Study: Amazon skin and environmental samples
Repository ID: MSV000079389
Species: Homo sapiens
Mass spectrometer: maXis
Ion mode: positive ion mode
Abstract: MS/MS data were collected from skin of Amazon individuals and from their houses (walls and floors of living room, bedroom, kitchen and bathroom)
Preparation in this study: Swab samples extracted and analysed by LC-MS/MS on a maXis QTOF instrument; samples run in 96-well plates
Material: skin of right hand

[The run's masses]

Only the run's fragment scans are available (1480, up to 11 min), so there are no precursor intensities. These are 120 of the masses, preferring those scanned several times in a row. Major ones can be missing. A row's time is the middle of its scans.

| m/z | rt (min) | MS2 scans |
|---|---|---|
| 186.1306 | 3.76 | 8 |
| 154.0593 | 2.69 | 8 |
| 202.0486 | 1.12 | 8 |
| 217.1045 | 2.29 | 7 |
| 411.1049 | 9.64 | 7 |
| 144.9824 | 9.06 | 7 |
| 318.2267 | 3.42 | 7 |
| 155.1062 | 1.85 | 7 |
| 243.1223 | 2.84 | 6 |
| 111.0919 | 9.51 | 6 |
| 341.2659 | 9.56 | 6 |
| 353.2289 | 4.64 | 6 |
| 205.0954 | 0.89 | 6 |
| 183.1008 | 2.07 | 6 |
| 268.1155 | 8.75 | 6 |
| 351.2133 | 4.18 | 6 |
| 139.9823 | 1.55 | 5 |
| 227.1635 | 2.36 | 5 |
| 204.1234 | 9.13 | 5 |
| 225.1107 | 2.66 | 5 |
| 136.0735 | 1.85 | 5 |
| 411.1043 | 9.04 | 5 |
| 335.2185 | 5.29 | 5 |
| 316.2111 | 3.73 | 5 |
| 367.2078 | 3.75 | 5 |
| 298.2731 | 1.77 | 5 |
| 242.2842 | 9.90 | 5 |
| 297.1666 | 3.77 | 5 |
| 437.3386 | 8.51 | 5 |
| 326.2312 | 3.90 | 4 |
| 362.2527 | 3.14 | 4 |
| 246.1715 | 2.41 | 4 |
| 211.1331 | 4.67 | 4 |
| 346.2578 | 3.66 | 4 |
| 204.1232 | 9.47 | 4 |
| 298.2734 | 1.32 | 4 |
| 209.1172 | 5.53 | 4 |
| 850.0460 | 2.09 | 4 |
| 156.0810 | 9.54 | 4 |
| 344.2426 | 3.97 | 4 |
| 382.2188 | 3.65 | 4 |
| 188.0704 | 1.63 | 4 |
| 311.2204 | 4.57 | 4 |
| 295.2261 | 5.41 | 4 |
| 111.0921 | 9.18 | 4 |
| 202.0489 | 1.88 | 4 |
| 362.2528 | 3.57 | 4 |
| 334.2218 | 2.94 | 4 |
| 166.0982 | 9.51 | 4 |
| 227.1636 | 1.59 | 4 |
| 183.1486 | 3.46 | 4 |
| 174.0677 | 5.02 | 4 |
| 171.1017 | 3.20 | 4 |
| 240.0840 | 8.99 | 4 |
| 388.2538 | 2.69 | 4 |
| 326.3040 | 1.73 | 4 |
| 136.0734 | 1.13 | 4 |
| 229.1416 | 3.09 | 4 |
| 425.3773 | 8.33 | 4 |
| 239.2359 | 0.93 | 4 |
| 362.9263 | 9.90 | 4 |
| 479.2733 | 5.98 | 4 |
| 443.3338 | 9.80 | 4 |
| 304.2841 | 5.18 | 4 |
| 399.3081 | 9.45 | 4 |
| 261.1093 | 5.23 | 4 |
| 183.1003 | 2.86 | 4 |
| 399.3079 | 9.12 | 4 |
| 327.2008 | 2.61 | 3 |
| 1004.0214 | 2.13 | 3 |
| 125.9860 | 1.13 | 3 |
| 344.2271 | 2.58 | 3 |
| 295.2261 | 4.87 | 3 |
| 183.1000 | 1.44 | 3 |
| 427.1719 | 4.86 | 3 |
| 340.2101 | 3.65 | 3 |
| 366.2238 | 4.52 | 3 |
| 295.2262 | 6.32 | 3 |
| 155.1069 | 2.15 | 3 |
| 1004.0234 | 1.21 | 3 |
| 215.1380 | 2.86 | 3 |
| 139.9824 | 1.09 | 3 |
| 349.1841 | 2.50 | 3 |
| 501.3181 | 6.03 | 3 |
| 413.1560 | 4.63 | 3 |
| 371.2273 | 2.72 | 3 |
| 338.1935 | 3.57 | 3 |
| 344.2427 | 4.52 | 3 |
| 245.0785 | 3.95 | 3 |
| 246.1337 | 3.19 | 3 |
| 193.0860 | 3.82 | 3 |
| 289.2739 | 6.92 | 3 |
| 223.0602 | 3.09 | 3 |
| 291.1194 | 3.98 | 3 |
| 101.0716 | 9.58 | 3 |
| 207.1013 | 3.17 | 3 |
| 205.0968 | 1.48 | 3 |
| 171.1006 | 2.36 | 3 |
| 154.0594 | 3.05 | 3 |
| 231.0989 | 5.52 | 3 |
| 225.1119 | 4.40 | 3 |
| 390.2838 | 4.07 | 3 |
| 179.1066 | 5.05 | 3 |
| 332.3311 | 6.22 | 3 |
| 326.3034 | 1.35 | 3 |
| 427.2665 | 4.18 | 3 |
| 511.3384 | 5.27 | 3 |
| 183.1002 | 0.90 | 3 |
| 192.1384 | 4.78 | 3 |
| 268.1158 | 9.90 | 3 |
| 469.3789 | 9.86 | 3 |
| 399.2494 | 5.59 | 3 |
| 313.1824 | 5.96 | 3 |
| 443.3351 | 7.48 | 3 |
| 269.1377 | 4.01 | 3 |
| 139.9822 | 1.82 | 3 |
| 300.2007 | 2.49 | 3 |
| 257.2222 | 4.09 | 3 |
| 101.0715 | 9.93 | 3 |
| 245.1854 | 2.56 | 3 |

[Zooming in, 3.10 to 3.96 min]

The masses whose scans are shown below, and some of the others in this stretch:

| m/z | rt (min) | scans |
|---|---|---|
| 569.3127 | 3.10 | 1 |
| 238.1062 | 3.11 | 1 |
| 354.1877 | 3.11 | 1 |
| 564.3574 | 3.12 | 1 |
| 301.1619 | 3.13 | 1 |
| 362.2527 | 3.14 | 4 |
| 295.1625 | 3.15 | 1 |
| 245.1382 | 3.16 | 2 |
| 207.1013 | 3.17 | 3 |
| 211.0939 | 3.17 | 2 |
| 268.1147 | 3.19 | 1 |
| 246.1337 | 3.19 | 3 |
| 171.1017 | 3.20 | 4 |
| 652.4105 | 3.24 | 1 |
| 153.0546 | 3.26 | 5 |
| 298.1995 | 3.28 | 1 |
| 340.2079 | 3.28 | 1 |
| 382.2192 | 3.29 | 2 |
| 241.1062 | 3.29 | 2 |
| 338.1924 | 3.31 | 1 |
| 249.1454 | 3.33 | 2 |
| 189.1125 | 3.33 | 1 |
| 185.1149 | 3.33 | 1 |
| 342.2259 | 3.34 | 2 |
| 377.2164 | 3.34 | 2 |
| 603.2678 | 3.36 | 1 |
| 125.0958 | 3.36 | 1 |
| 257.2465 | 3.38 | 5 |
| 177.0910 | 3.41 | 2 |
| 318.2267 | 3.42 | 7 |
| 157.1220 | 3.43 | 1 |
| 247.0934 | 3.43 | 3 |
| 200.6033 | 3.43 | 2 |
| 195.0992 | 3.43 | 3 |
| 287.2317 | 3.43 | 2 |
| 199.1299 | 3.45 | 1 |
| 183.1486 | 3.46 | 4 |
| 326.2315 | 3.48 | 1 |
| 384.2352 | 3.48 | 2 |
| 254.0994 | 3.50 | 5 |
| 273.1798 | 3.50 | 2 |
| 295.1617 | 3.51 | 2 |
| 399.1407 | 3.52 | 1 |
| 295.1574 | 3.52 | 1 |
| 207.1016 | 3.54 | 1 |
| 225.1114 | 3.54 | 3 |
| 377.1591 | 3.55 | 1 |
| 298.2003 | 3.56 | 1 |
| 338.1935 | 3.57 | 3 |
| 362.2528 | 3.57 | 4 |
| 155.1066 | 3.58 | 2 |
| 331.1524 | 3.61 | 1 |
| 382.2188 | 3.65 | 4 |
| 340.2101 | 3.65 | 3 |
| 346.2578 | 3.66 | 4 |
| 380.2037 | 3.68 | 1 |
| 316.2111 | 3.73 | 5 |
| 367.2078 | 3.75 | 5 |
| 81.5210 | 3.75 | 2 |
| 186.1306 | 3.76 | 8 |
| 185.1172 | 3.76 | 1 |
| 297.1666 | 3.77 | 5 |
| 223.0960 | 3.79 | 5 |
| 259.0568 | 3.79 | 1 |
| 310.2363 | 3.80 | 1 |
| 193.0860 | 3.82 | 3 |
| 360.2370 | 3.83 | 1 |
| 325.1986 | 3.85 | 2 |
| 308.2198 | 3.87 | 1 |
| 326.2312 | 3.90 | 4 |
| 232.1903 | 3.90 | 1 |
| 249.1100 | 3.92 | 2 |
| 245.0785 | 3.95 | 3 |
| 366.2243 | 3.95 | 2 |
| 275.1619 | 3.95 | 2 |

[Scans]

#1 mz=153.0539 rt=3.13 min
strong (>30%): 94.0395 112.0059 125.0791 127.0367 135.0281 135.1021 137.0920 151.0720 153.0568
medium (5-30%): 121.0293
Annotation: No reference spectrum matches. No formula scored well. By mass alone: 94.0395 C4H4N3+.

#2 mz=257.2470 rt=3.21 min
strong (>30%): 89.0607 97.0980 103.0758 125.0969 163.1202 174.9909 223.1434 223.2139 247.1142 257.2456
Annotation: Tentative composition C16H33O2+. A better scan would help confirm this. Some main peaks are unassigned, so the spectrum may be mixed.

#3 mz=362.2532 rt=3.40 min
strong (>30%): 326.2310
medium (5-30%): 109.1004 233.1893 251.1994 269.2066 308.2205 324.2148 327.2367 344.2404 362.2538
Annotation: Ion C18H36NO6+, likely [M+H]+ of C18H35NO6; structure open.
Chance of each structure for C18H35NO6 [M+H]+: O=C(O)CNC(=O)CCCCCCCC(O)C(O)CCCCCCO (in silico) (0.17) | not listed (0.83)
Peak assignments: 109.1004 = C8H13+ | 233.1893 = C16H25O+ | 251.1994 = C16H27O2+ | 308.2205 = C18H30NO3+ (loss of 3 H2O) | 326.2310 = C18H32NO4+ (loss of 2 H2O) | 362.2538 = precursor

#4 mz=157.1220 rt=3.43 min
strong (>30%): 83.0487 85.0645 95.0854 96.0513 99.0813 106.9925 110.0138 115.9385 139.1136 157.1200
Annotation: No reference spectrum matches. No formula scored well. By mass alone: 99.0813 C6H11O+, 95.0854 C7H11+.

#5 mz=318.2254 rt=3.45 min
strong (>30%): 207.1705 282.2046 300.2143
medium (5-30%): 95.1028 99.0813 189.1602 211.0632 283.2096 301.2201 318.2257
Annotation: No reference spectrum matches. No formula scored well. Losses from the precursor: H2O to 300.2143, 2 H2O to 282.2046. By mass alone: 99.0813 C6H11O+.

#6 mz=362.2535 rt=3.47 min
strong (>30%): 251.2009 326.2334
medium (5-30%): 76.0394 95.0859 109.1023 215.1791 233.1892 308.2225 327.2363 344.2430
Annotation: Ion C18H36NO6+, likely [M+H]+ of C18H35NO6; structure open.
Chance of each structure for C18H35NO6 [M+H]+: O=C(O)CNC(=O)CCCCCCCC(O)C(O)CCCCCCO (in silico) (0.17) | not listed (0.83)
Peak assignments: 76.0394 = C2H6NO2+ | 95.0859 = C7H11+ | 215.1791 = C16H23+ | 233.1892 = C16H25O+ | 251.2009 = C16H27O2+ | 308.2225 = C18H30NO3+ (loss of 3 H2O) | 326.2334 = C18H32NO4+ (loss of 2 H2O) | 344.2430 = C18H34NO5+ (loss of H2O)

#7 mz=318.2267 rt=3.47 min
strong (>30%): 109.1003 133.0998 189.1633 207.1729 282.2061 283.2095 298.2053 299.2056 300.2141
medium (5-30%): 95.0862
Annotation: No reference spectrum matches. No formula scored well. Losses from the precursor: 2 H2O to 282.2061. By mass alone: 95.0862 C7H11+.

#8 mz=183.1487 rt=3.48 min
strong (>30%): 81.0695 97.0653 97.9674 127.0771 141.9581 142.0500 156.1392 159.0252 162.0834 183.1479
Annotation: Tentative composition C10H19N2O+. A better scan would help confirm this. Some main peaks are unassigned, so the spectrum may be mixed.

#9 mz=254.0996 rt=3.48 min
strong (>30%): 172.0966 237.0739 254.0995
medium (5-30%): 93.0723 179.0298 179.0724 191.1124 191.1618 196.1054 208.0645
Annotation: Tentative composition C10H17NNaO5+. Another ion of the same compound would help confirm this. Some main peaks are unassigned, so the spectrum may be mixed.

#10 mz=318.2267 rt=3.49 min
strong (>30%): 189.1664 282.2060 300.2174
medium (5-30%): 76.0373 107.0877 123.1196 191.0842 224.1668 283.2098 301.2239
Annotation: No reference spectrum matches. No formula scored well. Losses from the precursor: 2 H2O to 282.2060.

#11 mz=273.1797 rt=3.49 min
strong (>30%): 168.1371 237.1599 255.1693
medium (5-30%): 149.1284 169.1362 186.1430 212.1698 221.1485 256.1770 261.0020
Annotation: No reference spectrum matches. No formula scored well. Losses from the precursor: H2O to 255.1693. By mass alone: 149.1284 C6H17N2O2+.

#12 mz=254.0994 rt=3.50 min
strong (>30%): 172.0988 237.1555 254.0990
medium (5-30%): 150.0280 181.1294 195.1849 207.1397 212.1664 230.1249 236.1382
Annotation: Tentative composition C10H17NNaO5+. Another ion of the same compound would help confirm this. Some main peaks are unassigned, so the spectrum may be mixed.

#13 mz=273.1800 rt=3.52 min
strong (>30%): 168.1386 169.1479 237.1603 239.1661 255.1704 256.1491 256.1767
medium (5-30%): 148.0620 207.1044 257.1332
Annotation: Tentative composition C13H25N2O4+. A better scan would help confirm this.

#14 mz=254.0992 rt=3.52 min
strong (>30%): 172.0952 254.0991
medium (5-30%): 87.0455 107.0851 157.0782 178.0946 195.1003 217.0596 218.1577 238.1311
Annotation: Tentative composition C10H17NNaO5+. Another ion of the same compound would help confirm this.

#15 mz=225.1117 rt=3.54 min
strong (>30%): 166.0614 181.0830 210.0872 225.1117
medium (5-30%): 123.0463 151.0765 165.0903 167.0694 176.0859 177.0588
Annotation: Tentative composition C12H17O4+. Some main peaks are unassigned, so the spectrum may be mixed.

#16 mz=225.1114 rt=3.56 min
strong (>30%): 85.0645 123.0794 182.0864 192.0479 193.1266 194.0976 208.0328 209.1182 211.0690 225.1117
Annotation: Composition C12H17O4+; not identified further. A better scan would help confirm this. Some main peaks are unassigned, so the spectrum may be mixed.

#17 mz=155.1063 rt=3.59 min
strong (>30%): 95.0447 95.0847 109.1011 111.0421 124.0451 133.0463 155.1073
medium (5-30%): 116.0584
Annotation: Ion C9H15O2+, likely [M+H]+ of C9H14O2; structure open.

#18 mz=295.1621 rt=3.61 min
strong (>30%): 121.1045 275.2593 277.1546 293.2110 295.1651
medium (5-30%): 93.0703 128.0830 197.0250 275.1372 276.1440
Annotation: Tentative composition C13H24N2NaO4+. Another ion of the same compound would help confirm this.

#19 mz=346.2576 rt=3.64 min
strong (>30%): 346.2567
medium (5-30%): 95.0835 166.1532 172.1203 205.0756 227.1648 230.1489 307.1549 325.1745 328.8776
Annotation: Tentative composition C18H36NO5+. A better scan would help confirm this. Some main peaks are unassigned, so the spectrum may be mixed.

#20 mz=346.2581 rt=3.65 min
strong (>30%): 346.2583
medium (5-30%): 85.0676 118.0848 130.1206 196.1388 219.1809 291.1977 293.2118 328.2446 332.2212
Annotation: Tentative composition C18H36NO5+. A better scan would help confirm this.

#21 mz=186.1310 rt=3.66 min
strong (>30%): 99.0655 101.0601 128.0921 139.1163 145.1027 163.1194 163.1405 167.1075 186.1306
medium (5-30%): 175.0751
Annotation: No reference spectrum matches. No formula scored well.

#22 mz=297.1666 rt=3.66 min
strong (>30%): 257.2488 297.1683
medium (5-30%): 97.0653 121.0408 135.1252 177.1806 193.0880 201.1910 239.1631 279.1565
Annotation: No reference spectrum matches. No formula scored well. Losses from the precursor: H2O to 279.1565. By mass alone: 97.0653 C6H9O+.

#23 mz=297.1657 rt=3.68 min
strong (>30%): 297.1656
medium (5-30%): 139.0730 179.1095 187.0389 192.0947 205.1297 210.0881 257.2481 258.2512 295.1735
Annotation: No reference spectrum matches. No formula scored well.

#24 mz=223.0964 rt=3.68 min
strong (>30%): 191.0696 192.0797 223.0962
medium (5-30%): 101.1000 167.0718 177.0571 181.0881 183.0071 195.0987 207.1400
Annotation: Ion C12H15O4+, likely [M+H]+ of C12H14O4; structure open.

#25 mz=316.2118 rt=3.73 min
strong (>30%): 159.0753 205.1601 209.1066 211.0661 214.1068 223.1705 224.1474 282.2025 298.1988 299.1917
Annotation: Tentative composition C16H30NO5+. Some main peaks are unassigned, so the spectrum may be mixed.

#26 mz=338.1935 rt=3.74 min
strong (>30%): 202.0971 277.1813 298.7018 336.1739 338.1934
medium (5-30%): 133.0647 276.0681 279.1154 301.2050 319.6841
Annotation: Tentative composition C16H29NNaO5+. Another ion of the same compound would help confirm this. Some main peaks are unassigned, so the spectrum may be mixed.

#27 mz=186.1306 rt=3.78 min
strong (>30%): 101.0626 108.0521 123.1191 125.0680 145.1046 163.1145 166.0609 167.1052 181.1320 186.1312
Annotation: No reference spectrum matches. No formula scored well.

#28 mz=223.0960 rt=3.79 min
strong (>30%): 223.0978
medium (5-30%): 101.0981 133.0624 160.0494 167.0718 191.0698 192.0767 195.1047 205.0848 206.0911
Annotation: Composition C12H15O4+; not identified further.

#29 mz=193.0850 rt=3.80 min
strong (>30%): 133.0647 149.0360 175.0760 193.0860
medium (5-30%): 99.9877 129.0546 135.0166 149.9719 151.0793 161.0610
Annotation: Composition C11H13O3+; not identified further. A better scan would help confirm this.

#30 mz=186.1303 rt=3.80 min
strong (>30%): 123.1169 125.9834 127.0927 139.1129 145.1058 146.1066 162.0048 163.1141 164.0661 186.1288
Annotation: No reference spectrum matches. No formula scored well. By mass alone: 123.1169 C9H15+.

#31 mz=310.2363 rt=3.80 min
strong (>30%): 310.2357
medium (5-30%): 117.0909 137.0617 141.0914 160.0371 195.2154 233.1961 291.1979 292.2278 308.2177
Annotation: Tentative composition C18H32NO3+. A better scan would help confirm this.

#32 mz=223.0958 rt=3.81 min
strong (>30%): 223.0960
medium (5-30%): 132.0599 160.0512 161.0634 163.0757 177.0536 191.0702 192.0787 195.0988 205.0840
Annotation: Tentative composition C12H15O4+.

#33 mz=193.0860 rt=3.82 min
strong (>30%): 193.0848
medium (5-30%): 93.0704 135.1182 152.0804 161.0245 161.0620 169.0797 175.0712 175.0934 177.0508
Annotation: Ion C11H13O3+, likely [M+H]+ of C11H12O3; structure open. Some main peaks are unassigned, so the spectrum may be mixed.

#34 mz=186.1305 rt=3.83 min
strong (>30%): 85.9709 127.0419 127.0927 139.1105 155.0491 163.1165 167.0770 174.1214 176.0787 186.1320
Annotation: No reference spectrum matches. No formula scored well.

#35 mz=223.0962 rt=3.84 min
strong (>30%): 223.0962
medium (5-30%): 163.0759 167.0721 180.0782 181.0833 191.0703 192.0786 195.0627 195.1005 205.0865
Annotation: Ion C12H15O4+, likely [M+H]+ of C12H14O4; structure open.

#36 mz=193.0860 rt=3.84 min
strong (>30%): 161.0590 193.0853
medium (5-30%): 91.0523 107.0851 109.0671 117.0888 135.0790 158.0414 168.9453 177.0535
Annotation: Ion C11H13O3+, likely [M+H]+ of C11H12O3; structure open.

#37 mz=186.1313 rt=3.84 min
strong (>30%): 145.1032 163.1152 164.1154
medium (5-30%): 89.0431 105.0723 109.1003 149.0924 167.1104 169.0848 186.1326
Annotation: Tentative composition C10H20NS+. Some main peaks are unassigned, so the spectrum may be mixed.

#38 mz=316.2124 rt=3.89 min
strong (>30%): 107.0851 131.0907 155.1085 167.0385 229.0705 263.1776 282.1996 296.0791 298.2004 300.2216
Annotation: Tentative composition C16H30NO5+. Some main peaks are unassigned, so the spectrum may be mixed.

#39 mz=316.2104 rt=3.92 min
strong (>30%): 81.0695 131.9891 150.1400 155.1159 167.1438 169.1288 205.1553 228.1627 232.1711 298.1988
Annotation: Tentative composition C16H30NO5+. A better scan would help confirm this. Some main peaks are unassigned, so the spectrum may be mixed.

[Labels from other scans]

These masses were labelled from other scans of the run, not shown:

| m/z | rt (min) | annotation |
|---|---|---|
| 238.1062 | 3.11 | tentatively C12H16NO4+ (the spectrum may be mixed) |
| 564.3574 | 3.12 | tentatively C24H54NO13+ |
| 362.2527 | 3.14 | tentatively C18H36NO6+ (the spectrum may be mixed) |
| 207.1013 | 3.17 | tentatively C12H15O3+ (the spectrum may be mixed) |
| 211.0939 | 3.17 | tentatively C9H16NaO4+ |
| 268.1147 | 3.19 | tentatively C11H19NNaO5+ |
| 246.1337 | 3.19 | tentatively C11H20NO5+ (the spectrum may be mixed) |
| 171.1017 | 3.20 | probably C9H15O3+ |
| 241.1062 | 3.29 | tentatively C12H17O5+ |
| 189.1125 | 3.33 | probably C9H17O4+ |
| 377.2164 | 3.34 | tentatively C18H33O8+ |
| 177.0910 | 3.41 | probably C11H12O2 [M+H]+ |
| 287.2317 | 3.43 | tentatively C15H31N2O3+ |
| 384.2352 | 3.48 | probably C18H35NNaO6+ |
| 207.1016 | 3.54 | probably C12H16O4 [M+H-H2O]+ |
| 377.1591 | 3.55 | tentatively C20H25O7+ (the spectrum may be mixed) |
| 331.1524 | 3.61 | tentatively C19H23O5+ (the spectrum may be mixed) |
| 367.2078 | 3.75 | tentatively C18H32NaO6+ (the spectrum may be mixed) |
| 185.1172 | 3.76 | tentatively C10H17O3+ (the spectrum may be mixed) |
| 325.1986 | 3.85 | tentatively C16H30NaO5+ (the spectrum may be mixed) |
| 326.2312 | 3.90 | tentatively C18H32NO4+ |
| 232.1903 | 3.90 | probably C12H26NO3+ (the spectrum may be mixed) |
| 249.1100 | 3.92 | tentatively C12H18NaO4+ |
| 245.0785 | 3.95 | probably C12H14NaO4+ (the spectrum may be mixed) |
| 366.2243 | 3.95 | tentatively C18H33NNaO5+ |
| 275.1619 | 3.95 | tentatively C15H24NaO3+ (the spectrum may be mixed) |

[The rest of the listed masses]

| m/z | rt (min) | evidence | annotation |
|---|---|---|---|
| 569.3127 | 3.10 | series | likely a PEG-type polymer or detergent, in a series 44.026 Da apart in neutral mass |
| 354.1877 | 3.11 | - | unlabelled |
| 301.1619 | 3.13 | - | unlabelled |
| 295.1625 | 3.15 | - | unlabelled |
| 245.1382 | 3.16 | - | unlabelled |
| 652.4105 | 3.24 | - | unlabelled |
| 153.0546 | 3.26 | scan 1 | unlabelled |
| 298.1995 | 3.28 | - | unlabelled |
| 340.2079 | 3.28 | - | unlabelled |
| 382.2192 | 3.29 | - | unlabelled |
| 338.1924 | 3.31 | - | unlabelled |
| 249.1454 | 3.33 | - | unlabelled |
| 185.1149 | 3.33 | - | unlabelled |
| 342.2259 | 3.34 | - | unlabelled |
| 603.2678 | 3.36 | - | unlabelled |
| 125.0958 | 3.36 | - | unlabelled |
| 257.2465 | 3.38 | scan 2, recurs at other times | tentatively C16H33O2+ (the spectrum may be mixed) (perhaps background, or a peak's tail) |
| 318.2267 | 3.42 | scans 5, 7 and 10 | unlabelled |
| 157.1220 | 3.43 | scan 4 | unlabelled |
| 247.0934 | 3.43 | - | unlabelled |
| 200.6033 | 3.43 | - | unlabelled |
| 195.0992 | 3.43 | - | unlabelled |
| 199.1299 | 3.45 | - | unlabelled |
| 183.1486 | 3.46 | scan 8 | tentatively C10H19N2O+ (the spectrum may be mixed) |
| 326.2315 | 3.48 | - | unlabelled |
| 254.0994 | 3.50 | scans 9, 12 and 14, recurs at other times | tentatively C10H17NNaO5+ (the spectrum may be mixed) (perhaps background, or a peak's tail) |
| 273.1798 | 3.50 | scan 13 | tentatively C13H25N2O4+ |
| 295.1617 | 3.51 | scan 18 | tentatively C13H24N2NaO4+ |
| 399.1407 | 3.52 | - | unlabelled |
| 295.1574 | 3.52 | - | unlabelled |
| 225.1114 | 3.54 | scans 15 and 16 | tentatively C12H17O4+ (the spectrum may be mixed) |
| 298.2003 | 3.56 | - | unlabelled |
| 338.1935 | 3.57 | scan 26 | tentatively C16H29NNaO5+ (the spectrum may be mixed) |
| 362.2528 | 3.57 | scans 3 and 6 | probably C18H35NO6 [M+H]+ |
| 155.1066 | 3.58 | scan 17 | probably C9H14O2 [M+H]+ |
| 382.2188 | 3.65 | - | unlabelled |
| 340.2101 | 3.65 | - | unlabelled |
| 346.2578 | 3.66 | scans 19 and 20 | tentatively C18H36NO5+ (the spectrum may be mixed) |
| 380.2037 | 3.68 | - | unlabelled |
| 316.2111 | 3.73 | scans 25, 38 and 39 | tentatively C16H30NO5+ (the spectrum may be mixed) |
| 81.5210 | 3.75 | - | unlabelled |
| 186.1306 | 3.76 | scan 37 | tentatively C10H20NS+ (the spectrum may be mixed) |
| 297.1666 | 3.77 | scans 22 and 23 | unlabelled |
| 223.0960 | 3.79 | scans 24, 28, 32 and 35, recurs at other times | probably C12H14O4 [M+H]+ (perhaps background, or a peak's tail) |
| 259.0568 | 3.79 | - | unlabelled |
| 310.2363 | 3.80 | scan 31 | tentatively C18H32NO3+ |
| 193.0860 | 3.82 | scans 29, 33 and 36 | probably C11H12O3 [M+H]+ (the spectrum may be mixed) |
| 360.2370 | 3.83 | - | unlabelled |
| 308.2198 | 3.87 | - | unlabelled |